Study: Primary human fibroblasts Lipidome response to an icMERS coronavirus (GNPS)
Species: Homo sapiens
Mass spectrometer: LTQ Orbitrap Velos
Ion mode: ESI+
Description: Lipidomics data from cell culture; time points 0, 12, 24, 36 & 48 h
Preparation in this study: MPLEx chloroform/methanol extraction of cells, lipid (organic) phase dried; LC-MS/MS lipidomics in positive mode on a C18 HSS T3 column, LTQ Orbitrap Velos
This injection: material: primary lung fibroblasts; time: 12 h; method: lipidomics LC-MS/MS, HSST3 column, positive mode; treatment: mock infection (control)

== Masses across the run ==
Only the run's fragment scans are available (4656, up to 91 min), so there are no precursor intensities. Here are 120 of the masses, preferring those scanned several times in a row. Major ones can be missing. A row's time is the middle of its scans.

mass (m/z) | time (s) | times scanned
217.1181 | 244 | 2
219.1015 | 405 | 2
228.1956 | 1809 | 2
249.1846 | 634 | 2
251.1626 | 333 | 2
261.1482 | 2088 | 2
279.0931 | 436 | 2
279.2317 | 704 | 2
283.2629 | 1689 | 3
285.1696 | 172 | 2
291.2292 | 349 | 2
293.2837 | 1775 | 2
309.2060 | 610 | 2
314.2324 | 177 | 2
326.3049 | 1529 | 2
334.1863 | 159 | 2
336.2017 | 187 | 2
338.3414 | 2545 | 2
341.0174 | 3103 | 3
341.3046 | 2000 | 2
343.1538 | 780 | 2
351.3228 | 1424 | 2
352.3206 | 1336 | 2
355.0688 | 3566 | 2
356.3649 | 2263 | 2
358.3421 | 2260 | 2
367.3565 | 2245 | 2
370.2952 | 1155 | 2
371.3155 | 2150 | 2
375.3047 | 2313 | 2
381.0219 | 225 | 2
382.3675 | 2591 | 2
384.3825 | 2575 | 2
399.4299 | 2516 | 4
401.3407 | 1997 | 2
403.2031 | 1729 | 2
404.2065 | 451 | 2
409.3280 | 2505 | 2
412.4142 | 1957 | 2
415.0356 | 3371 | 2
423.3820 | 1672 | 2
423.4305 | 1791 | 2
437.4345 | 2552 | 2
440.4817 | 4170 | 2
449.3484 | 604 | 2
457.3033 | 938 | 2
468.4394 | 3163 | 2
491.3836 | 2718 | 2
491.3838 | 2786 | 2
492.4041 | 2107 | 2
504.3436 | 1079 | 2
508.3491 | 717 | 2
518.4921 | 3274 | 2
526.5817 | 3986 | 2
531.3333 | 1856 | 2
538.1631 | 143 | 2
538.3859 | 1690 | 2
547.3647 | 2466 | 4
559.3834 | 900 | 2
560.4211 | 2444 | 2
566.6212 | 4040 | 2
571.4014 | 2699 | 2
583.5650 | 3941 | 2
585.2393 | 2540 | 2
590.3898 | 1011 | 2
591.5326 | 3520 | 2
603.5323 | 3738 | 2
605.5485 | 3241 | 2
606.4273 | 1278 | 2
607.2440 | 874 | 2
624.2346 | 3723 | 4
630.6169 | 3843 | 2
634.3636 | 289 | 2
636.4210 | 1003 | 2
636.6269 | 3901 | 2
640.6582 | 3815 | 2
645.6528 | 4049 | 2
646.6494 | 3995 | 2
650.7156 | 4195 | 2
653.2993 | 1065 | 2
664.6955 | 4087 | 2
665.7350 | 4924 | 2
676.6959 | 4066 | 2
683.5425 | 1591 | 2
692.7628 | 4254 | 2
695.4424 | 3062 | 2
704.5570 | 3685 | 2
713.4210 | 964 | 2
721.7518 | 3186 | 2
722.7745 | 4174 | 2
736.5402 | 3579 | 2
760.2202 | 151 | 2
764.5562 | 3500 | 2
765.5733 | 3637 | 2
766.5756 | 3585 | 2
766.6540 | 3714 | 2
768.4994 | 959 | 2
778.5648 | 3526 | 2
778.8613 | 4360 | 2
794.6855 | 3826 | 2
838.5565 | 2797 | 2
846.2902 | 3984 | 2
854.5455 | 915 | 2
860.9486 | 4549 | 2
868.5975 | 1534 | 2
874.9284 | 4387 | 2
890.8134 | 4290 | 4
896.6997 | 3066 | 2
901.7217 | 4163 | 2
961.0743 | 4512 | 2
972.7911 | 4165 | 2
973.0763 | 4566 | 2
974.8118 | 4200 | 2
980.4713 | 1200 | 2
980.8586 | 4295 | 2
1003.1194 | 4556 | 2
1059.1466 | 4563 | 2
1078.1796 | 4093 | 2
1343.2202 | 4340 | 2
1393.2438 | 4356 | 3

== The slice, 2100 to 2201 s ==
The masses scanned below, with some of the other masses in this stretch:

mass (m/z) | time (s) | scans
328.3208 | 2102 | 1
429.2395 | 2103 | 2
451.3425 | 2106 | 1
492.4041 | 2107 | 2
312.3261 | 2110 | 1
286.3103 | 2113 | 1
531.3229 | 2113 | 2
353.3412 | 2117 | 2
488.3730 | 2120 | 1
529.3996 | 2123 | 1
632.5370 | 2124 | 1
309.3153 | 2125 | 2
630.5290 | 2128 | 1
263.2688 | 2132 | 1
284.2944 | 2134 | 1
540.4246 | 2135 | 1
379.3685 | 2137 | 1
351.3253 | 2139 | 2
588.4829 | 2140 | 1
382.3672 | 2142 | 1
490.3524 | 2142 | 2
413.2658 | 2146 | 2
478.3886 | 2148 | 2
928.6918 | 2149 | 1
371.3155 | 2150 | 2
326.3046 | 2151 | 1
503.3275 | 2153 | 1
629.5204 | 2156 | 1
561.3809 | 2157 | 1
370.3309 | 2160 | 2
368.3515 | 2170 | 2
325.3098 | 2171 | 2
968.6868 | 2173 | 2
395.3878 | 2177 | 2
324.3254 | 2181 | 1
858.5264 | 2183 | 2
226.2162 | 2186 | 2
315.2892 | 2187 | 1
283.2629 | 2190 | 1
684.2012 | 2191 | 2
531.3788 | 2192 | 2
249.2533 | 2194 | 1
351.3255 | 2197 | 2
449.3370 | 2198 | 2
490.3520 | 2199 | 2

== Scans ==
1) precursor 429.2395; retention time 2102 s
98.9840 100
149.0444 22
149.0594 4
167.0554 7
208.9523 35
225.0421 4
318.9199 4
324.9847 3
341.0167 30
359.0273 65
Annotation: Likely siloxane background ion.

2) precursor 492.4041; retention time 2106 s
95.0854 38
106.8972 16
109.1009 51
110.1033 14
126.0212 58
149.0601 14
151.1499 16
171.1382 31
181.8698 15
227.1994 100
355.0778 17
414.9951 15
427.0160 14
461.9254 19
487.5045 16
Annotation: Tentative composition C30H54NO4+. A better scan would help confirm this.
Assigned peaks: 95.0854 C7H11+; 109.1009 C8H13+; 149.0601 C9H9O2+; 171.1382 C10H19O2+; 227.1994 C14H27O2+

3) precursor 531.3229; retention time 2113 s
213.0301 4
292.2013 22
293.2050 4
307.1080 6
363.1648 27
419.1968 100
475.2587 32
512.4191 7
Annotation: Tentative composition C31H48O5P+.
Assigned peaks: 213.0301 C9H10O4P+; 307.1080 C16H20O4P+; 419.1968 C23H32O5P+ (C8H16 lost); 475.2587 C27H40O5P+ (C4H8 lost)

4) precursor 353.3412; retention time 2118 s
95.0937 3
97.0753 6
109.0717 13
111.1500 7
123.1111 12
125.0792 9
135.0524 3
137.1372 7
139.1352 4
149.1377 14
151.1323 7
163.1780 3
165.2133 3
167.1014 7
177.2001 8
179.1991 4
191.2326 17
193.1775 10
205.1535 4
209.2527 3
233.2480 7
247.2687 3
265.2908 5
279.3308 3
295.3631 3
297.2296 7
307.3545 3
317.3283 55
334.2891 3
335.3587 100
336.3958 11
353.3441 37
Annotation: Ion formula C23H45O2+; adduct and structure open. A better scan would help confirm this. Some main peaks are unassigned, so the spectrum may be mixed.

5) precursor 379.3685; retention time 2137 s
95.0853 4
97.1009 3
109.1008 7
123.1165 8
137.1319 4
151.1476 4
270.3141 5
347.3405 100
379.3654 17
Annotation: Tentative composition C24H47N2O+.
Assigned peaks: 109.1008 C8H13+; 123.1165 C9H15+; 137.1319 C10H17+; 270.3141 C18H40N+ (C6H7NO lost); 347.3405 C23H43N2+ (CH4O lost); 379.3654 C24H47N2O+ precursor

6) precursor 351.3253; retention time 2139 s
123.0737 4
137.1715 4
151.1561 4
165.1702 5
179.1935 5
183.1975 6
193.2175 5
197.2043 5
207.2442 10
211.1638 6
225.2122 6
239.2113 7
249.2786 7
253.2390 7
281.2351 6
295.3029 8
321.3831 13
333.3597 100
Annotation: Ion formula C23H43O2+; adduct and structure open. A better scan would help confirm this. Some main peaks are unassigned, so the spectrum may be mixed.

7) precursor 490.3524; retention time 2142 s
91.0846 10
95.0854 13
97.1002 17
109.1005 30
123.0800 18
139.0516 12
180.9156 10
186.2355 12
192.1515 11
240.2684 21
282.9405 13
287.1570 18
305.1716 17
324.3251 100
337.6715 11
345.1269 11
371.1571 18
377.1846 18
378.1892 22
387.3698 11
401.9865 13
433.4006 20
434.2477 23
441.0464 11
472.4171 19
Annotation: Tentative composition C29H48NO5+.

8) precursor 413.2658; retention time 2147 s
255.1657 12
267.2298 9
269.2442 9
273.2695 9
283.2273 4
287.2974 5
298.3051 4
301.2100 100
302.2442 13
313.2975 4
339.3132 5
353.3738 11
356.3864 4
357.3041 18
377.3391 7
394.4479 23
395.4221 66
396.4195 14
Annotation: Tentative composition C24H38NaO4+.

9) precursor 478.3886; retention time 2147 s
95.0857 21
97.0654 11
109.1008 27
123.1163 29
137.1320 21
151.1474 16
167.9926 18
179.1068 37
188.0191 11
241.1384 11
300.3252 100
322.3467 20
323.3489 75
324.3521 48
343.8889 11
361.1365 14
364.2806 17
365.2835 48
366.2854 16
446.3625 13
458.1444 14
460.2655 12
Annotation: Tentative composition C29H52NO4+.
Assigned peaks: 95.0857 C7H11+; 97.0654 C6H9O+; 109.1008 C8H13+; 123.1163 C9H15+; 137.1320 C10H17+; 151.1474 C11H19+; 179.1068 C11H15O2+; 300.3252 C19H42NO+ (C10H10O3 lost); 322.3467 C22H44N+ (C7H8O4 lost); 365.2835 C26H37O+; 446.3625 C28H48NO3+ (CH4O lost)

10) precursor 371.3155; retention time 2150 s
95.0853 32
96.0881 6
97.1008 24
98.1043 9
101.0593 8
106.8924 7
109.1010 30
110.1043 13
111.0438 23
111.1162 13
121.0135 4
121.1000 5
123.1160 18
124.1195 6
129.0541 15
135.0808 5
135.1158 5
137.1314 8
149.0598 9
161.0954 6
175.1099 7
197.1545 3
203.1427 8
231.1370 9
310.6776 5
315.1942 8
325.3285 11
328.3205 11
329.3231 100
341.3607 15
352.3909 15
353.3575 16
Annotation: Tentative composition C22H43O4+. A better scan would help confirm this.

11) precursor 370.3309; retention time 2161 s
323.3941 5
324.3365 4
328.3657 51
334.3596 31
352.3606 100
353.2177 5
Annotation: Ion formula C22H44NO3+; adduct and structure open. A better scan would help confirm this. Some main peaks are unassigned, so the spectrum may be mixed.

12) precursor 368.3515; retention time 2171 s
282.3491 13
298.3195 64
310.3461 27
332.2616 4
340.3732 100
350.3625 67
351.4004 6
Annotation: Ion formula C23H46NO2+; adduct and structure open. A better scan would help confirm this. Some main peaks are unassigned, so the spectrum may be mixed.

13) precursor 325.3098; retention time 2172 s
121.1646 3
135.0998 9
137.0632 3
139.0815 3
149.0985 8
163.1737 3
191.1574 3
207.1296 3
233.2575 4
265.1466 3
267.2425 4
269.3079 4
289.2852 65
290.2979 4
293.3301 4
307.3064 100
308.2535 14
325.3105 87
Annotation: Ion formula C21H41O2+; adduct and structure open. A better scan would help confirm this.

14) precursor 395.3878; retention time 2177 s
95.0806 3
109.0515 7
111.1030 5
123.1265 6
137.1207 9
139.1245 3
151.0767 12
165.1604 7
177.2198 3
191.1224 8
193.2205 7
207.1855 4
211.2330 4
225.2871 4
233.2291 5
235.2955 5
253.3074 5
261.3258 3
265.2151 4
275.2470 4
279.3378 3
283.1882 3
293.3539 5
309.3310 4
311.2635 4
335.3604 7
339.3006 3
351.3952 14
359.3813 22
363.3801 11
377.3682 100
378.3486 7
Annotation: Ion formula C26H51O2+; adduct and structure open. A better scan would help confirm this. Some main peaks are unassigned, so the spectrum may be mixed.

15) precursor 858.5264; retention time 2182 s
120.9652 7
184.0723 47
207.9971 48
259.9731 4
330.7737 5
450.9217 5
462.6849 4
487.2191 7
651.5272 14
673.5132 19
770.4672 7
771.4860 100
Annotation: Tentative composition C46H78NNaO10P+.

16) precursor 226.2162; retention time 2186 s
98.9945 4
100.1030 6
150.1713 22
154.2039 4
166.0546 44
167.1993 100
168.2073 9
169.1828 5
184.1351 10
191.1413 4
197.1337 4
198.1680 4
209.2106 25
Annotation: Tentative composition C14H28NO+. A better scan would help confirm this. Some main peaks are unassigned, so the spectrum may be mixed.

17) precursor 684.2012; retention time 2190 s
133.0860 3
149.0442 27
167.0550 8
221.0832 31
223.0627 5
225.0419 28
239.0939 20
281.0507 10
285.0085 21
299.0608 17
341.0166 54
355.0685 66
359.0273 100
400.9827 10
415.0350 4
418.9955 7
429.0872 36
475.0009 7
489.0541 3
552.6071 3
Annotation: Likely siloxane background ion.

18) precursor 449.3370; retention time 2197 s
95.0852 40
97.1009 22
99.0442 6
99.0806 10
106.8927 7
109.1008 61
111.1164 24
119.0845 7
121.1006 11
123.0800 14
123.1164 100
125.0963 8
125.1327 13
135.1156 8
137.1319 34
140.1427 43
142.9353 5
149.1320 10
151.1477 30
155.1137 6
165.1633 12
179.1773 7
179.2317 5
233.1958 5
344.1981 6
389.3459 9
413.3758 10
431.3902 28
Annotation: Formula candidates: C26H45N2O4+ 0.53. The first would be C26H44N2O4 as [M+H]+. Under C26H45N2O4+: assigned product ions: 165.1633 C12H21+, 151.1477 C11H19+, 149.1320 C11H17+, 140.1427 C9H18N+, 137.1319 C10H17+, 135.1156 C10H15+, 125.1327 C9H17+, 125.0963 C8H13O+, 123.1164 C9H15+, 123.0800 C8H11O+, 121.1006 C9H13+, 119.0845 C9H11+, 111.1164 C8H15+, 109.1008 C8H13+, 99.0806 C6H11O+, 99.0442 C5H7O2+, 97.1009 C7H13+, 95.0852 C7H11+.

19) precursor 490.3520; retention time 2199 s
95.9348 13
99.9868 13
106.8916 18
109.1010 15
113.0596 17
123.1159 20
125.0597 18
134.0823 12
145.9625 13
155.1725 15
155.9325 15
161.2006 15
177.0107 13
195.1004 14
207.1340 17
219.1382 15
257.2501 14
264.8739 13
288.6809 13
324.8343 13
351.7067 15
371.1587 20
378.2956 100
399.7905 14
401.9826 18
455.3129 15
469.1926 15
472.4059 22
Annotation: Tentative composition C29H48NO5+.

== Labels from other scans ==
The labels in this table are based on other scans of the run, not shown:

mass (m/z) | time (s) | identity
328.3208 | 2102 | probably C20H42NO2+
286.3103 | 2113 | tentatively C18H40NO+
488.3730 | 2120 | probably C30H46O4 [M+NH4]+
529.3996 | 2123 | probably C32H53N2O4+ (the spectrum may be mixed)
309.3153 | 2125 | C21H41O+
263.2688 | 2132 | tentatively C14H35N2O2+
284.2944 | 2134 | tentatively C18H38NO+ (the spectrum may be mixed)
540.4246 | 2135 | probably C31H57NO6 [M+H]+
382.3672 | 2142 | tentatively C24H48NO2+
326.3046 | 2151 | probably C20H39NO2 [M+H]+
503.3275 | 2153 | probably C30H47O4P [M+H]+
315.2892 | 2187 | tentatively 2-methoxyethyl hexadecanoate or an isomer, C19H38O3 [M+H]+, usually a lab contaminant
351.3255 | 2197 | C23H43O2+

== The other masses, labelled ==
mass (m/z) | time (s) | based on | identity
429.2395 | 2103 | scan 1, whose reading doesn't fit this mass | unknown
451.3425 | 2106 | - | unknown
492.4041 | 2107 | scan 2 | tentatively C30H54NO4+
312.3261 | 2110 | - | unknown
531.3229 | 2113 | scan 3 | tentatively C31H48O5P+
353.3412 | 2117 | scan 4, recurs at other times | probably C23H45O2+ (the spectrum may be mixed) (perhaps background, or a peak's tail)
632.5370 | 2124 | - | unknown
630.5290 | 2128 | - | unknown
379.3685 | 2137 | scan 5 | tentatively C24H47N2O+
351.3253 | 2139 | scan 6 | probably C23H43O2+ (the spectrum may be mixed)
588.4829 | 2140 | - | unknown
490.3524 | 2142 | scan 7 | tentatively C29H48NO5+
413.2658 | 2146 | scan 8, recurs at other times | tentatively C24H38NaO4+ (perhaps background, or a peak's tail)
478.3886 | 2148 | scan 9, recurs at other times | tentatively C29H52NO4+ (perhaps background, or a peak's tail)
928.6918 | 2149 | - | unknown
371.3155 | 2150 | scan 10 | tentatively C22H43O4+
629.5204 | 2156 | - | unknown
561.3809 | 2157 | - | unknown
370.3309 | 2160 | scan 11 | probably C22H44NO3+ (the spectrum may be mixed)
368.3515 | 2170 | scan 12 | probably C23H46NO2+ (the spectrum may be mixed)
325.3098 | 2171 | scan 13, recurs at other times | probably C21H41O2+ (perhaps background, or a peak's tail)
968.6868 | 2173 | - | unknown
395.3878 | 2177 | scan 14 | probably C26H51O2+ (the spectrum may be mixed)
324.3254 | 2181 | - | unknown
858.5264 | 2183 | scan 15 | tentatively C46H78NNaO10P+
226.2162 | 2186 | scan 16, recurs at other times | tentatively C14H28NO+ (the spectrum may be mixed) (perhaps background, or a peak's tail)
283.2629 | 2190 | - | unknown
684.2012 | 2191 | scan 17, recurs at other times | probably a siloxane background ion (perhaps background, or a peak's tail)
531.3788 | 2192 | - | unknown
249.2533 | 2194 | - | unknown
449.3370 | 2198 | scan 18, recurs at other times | unknown (perhaps background, or a peak's tail)
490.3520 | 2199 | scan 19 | tentatively C29H48NO5+